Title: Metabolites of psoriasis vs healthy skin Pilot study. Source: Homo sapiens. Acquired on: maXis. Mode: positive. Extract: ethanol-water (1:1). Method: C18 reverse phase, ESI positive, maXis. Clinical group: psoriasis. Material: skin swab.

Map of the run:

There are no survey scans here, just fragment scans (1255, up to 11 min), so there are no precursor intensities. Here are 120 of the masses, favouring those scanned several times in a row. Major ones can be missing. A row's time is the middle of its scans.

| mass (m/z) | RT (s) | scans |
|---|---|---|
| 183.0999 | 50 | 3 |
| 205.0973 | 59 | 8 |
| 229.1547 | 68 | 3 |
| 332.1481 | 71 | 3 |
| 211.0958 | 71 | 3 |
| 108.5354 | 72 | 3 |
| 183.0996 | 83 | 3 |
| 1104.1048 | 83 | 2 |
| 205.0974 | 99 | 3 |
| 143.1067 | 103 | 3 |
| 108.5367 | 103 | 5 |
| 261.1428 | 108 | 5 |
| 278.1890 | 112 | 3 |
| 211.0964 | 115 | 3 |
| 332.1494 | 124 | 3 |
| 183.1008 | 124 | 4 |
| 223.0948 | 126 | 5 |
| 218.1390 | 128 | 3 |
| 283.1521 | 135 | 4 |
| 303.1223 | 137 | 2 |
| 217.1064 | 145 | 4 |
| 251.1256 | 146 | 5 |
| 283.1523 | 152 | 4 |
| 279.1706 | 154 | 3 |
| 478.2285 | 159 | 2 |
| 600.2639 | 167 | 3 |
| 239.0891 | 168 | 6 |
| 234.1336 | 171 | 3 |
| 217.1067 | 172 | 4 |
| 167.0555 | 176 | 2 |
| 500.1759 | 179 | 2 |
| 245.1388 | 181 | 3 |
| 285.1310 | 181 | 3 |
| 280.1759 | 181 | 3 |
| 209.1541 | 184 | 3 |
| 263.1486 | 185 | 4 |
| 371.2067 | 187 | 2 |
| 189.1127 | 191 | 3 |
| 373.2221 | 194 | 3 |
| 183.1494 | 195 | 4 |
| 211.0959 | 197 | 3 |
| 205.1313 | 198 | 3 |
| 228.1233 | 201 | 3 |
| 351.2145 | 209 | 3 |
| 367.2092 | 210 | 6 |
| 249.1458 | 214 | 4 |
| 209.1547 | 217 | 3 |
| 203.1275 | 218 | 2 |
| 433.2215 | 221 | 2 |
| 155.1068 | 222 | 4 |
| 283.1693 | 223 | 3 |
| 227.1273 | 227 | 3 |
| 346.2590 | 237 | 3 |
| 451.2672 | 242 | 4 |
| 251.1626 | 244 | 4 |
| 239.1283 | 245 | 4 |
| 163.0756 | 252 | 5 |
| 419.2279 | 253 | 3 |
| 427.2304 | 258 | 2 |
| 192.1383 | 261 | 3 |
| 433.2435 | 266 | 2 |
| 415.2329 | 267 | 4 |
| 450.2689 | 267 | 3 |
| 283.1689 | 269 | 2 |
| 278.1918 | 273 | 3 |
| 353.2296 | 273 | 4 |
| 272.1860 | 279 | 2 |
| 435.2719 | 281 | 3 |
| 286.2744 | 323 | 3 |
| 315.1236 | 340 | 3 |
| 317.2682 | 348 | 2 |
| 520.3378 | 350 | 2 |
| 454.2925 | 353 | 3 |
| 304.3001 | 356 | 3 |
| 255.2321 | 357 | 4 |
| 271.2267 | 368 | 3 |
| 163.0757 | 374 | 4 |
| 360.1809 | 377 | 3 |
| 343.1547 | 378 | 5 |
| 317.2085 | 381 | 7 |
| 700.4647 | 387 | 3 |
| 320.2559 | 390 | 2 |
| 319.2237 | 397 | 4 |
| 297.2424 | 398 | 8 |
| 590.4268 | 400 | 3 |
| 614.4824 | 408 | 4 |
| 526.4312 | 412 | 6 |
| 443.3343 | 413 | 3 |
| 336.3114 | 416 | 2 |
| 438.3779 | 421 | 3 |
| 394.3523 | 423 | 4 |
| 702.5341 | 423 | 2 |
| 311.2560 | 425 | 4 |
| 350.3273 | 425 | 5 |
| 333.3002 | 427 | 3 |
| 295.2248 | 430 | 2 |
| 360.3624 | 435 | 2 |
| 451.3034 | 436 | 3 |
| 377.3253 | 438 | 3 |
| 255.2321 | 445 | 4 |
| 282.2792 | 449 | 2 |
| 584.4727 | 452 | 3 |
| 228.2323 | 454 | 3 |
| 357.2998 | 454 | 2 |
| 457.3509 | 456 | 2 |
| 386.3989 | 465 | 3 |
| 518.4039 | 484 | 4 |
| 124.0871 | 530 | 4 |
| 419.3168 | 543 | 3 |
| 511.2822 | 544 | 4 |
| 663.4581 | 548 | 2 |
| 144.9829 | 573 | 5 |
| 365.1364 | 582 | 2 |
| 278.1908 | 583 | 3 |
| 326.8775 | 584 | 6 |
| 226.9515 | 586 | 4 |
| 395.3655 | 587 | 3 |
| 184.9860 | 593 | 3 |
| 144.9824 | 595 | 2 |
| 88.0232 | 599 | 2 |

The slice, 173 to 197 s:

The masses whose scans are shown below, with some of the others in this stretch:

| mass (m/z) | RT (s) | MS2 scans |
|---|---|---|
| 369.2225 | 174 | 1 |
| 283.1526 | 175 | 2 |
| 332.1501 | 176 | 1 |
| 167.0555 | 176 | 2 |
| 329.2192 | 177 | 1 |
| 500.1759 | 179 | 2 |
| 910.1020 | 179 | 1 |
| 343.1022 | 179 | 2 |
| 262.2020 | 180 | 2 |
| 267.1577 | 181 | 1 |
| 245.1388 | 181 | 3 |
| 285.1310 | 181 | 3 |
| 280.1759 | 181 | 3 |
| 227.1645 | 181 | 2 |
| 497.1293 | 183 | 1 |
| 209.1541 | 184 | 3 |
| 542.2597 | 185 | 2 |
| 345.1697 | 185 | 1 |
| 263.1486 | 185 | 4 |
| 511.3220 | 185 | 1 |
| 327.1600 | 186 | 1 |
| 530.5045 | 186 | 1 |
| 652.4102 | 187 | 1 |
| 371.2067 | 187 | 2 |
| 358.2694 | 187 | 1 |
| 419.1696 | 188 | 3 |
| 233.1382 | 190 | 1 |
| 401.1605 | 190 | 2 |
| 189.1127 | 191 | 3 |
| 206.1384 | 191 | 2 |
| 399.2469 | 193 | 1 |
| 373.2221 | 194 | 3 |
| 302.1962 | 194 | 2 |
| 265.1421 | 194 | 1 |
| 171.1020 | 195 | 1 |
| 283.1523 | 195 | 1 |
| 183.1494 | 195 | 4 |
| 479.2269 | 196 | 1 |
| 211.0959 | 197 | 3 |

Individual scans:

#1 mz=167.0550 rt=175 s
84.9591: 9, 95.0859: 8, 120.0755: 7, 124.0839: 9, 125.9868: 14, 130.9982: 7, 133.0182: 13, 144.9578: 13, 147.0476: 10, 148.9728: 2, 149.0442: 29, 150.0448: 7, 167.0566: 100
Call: Mass differences fit H2O to 149.0442, HF to 147.0476.

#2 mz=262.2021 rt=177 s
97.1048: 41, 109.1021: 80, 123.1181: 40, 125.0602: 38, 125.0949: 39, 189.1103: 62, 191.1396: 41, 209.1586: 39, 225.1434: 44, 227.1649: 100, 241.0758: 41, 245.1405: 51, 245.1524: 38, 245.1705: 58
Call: Best ion formula, uncertain: C13H28NO4+. Some main peaks are unassigned, so the spectrum may be mixed.

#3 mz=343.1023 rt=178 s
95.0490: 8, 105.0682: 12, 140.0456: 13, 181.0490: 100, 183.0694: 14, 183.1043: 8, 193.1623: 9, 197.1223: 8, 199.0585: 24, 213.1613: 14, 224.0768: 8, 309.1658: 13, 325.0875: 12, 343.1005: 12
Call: Best ion formula, uncertain: C15H19O9+.

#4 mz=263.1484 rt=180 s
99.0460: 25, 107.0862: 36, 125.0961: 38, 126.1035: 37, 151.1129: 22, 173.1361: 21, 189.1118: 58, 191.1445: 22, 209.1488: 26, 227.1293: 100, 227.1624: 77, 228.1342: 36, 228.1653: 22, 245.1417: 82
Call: The ion is C12H23O6+. A better scan would help confirm this. Some main peaks are unassigned, so the spectrum may be mixed.

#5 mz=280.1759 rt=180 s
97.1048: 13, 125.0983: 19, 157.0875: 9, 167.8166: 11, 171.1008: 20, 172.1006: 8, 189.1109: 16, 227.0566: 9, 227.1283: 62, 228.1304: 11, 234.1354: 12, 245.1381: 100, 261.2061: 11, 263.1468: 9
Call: A weak lead: MG 9:1;O2, C12H22O6, [M+NH4]+. A better scan would help confirm this. Confidence 0.53.
Annotated peaks: m/z 245.1381 C12H21O5+ (H2O + NH3 lost) | m/z 227.1283 C12H19O4+ (2 H2O + NH3 lost) | m/z 171.1008 C9H15O3+

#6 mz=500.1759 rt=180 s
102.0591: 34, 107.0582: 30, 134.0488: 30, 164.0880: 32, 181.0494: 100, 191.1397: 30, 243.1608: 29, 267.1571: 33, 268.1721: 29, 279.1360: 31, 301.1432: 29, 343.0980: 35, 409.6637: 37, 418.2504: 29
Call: The ion is C22H30NO12+. A better scan would help confirm this.

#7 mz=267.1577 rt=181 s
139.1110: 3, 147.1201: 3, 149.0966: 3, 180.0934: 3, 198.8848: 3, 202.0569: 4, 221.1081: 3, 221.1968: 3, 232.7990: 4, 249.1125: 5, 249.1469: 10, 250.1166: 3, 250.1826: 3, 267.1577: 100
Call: Best ion formula, uncertain: C13H24NaO4+. Another ion of the same compound would help confirm this.

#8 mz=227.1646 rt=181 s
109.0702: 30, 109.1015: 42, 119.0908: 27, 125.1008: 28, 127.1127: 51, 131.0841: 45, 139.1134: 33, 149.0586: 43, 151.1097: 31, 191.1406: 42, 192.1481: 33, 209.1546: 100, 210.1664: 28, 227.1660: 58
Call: Mass differences fit H2O to 209.1546. Low-mass fragments fit 109.1015 C8H13+.

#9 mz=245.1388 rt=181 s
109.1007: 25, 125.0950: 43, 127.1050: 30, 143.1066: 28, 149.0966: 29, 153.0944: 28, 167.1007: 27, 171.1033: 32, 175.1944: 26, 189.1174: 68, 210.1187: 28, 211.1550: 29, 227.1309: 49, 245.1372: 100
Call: Best ion formula, uncertain: C12H21O5+. Some main peaks are unassigned, so the spectrum may be mixed.

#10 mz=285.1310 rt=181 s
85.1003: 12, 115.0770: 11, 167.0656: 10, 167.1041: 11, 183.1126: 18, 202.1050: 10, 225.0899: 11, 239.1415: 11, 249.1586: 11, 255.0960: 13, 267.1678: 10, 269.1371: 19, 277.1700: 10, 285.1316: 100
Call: Elutes with scan 5, and the two masses fit one molecule, C12H22O6, as [M+NH4]+ there and [M+Na]+ here. That would make the ion C12H22NaO6+.

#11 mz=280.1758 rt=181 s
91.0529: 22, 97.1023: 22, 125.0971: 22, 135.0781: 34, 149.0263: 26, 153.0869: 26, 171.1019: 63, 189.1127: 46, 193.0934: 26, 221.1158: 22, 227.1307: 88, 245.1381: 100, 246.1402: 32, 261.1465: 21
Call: A weak lead: MG 9:1;O2, C12H22O6, [M+NH4]+.

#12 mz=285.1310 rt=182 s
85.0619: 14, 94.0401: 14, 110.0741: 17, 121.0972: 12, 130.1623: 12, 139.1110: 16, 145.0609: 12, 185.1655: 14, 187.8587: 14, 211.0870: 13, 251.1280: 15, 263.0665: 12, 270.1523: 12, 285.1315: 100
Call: Elutes with scan 5, and together they fit one molecule, C12H22O6, as [M+NH4]+ there and [M+Na]+ here. The ion is then C12H22NaO6+.

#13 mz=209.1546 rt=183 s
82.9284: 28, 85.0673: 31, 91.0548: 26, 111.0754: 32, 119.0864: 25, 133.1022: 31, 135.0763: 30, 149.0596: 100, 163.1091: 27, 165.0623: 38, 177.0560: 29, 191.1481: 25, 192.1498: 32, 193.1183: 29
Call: Best ion formula, uncertain: C13H21O2+. A better scan would help confirm this. Some main peaks are unassigned, so the spectrum may be mixed.

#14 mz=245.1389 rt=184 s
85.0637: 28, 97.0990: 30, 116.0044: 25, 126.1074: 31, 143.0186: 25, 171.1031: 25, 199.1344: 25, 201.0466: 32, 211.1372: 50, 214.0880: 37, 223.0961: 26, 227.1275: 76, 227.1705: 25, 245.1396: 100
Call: The ion is C12H21O5+. A better scan would help confirm this. Some main peaks are unassigned, so the spectrum may be mixed.

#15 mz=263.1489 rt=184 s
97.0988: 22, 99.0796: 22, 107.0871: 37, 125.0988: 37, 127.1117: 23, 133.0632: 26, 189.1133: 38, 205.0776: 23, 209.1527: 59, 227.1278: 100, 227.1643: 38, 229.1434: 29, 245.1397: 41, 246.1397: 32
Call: Elutes with scan 5, and together they fit one molecule, C12H22O6, as [M+NH4]+ there and [M+H]+ here. The ion is then C12H23O6+.

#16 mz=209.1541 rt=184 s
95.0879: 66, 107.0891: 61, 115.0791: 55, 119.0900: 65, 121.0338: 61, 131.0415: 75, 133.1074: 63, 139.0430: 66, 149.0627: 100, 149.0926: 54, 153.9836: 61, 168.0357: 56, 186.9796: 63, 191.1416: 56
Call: Unknown.

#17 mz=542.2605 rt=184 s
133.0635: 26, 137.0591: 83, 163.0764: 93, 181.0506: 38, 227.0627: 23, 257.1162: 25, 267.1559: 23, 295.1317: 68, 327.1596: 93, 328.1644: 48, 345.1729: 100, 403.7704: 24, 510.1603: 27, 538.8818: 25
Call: The ion is C26H40NO11+.

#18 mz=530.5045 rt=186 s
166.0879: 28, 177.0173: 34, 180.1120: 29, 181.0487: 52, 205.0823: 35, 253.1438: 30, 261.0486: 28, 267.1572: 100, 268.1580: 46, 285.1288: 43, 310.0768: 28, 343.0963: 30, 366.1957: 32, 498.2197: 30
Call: No confident match or formula.

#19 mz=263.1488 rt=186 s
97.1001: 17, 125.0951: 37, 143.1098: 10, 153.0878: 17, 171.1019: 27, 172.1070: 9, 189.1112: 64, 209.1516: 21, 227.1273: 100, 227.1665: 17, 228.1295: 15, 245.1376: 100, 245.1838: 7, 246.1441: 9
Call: Appears at about the same time as scan 5, and the two masses fit one molecule, C12H22O6, as [M+NH4]+ there and [M+H]+ here. So this ion is probably C12H23O6+.
Annotated peaks: m/z 245.1376 C12H21O5+ (H2O lost) | m/z 227.1273 C12H19O4+ (2 H2O lost) | m/z 189.1112 C9H17O4+ (C3H6O2 lost) | m/z 171.1019 C9H15O3+ (C3H8O3 lost) | m/z 125.0951 C8H13O+

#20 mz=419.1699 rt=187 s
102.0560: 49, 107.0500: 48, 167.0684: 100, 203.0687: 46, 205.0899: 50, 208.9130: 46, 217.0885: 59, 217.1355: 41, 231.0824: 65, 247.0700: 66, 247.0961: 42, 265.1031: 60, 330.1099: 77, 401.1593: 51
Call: Best ion formula, uncertain: C22H27O8+. A better scan would help confirm this. Some main peaks are unassigned, so the spectrum may be mixed.

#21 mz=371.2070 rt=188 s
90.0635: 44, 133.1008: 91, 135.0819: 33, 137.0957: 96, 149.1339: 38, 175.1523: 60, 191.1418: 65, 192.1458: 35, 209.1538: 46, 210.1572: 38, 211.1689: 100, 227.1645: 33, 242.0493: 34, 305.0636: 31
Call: Best ion formula, uncertain: C19H31O7+.

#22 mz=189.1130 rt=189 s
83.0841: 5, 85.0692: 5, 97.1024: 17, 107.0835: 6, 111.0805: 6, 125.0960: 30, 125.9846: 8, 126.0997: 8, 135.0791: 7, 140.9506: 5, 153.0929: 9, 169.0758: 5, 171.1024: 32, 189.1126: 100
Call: The ion is C9H17O4+.

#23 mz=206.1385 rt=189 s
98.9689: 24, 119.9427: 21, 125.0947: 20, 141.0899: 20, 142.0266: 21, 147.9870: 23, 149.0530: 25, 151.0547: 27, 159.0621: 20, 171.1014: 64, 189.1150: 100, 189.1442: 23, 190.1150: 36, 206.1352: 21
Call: Best ion formula, uncertain: C9H20NO4+. Some main peaks are unassigned, so the spectrum may be mixed.

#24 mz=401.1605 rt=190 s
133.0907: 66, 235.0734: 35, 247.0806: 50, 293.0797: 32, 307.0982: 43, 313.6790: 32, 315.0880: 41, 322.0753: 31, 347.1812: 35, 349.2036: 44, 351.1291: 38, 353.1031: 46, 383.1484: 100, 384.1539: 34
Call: C22H25O7+; most likely C22H24O7 as [M+H]+. No structure assigned. Some main peaks are unassigned, so the spectrum may be mixed.

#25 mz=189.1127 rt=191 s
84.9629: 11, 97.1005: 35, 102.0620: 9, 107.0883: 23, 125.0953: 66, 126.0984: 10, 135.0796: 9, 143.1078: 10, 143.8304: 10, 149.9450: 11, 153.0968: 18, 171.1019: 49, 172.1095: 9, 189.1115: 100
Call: C9H17O4+; most likely C9H16O4 as [M+H]+. No structure assigned. A better scan would help confirm this. Confidence 0.91.
Annotated peaks: m/z 189.1115 C9H17O4+ precursor | m/z 171.1019 C9H15O3+ (H2O lost) | m/z 135.0796 C9H11O+ (3 H2O lost) | m/z 125.0953 C8H13O+ (CH2O2 + H2O lost) | m/z 97.1005 C7H13+ (C2H4O4 lost)
Ranked candidates for C9H16O4 [M+H]+: Azelaic acid, O=C(O)CCCCCCCC(=O)O 36% | other 64%

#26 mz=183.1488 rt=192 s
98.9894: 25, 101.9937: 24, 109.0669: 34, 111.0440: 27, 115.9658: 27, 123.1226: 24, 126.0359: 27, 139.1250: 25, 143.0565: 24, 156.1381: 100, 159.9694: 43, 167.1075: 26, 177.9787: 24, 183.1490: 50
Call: The ion is C10H19N2O+. A better scan would help confirm this. Some main peaks are unassigned, so the spectrum may be mixed.

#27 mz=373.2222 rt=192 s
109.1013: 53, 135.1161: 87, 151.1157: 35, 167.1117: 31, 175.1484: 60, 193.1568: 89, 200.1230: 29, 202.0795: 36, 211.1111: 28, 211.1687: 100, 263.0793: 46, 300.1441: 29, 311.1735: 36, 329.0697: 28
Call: The ion is C19H33O7+. Some main peaks are unassigned, so the spectrum may be mixed.

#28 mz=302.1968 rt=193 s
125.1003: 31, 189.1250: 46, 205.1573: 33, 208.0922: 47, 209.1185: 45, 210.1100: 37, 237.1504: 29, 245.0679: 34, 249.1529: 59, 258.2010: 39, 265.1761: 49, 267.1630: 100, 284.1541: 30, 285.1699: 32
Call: Best ion formula, uncertain: C15H28NO5+. Some main peaks are unassigned, so the spectrum may be mixed.

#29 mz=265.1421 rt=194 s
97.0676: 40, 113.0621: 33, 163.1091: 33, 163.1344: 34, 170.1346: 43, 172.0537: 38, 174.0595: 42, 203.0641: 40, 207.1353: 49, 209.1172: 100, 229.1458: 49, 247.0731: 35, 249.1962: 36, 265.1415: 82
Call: Unknown.

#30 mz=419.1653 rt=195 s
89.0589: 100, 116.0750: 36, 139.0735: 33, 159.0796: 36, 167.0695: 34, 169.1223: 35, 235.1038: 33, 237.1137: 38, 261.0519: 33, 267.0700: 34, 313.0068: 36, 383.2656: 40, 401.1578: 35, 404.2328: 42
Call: Low-mass fragments fit 169.1223 C10H17O2+.

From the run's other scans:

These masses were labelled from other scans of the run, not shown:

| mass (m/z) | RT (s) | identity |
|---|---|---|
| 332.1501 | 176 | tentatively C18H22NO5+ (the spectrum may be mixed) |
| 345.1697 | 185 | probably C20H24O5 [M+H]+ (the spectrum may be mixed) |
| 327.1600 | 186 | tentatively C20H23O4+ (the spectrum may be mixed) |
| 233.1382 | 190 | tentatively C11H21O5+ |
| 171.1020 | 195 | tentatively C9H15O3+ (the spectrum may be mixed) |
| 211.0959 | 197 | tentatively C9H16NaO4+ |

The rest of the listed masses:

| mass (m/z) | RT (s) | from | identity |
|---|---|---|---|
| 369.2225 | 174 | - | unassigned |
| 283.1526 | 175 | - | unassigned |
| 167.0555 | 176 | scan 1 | unassigned |
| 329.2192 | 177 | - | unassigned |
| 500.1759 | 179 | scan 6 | probably C22H30NO12+ |
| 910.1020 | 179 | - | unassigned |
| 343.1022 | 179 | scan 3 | tentatively C15H19O9+ |
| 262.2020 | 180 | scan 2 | tentatively C13H28NO4+ (the spectrum may be mixed) |
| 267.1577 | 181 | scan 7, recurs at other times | tentatively C13H24NaO4+ (perhaps background, or a peak's tail) |
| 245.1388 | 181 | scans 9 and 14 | tentatively C12H21O5+ (the spectrum may be mixed) |
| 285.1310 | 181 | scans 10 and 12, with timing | probably [M+Na]+ of the molecule that gives 280.1759 (tentatively MG 9:1;O2) |
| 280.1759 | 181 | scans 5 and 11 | tentatively MG 9:1;O2, C12H22O6 [M+NH4]+ |
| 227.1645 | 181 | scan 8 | unassigned |
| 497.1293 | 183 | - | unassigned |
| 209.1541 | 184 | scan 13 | tentatively C13H21O2+ (the spectrum may be mixed) |
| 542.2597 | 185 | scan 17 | probably C26H40NO11+ |
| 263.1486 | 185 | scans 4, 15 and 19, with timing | probably [M+H]+ of the molecule that gives 280.1759 (tentatively MG 9:1;O2) |
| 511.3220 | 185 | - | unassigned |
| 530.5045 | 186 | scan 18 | unassigned |
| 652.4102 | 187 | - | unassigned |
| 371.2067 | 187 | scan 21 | tentatively C19H31O7+ |
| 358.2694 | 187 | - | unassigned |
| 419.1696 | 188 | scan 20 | tentatively C22H27O8+ (the spectrum may be mixed) |
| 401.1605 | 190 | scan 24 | probably C22H24O7 [M+H]+ (the spectrum may be mixed) |
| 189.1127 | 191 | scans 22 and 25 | probably C9H16O4 [M+H]+ |
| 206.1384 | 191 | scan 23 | tentatively C9H20NO4+ (the spectrum may be mixed) |
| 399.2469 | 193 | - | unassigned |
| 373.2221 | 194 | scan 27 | probably C19H33O7+ (the spectrum may be mixed) |
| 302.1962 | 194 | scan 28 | tentatively C15H28NO5+ (the spectrum may be mixed) |
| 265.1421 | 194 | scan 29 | unassigned |
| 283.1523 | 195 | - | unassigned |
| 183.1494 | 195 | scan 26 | probably C10H19N2O+ (the spectrum may be mixed) |
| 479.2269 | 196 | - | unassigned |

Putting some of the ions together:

- At 181 s, 3 masses probably come from one molecule, tentatively MG 9:1;O2 (C12H22O6): 280.1759 [M+NH4]+, 263.1486 [M+H]+ and 285.1310 [M+Na]+.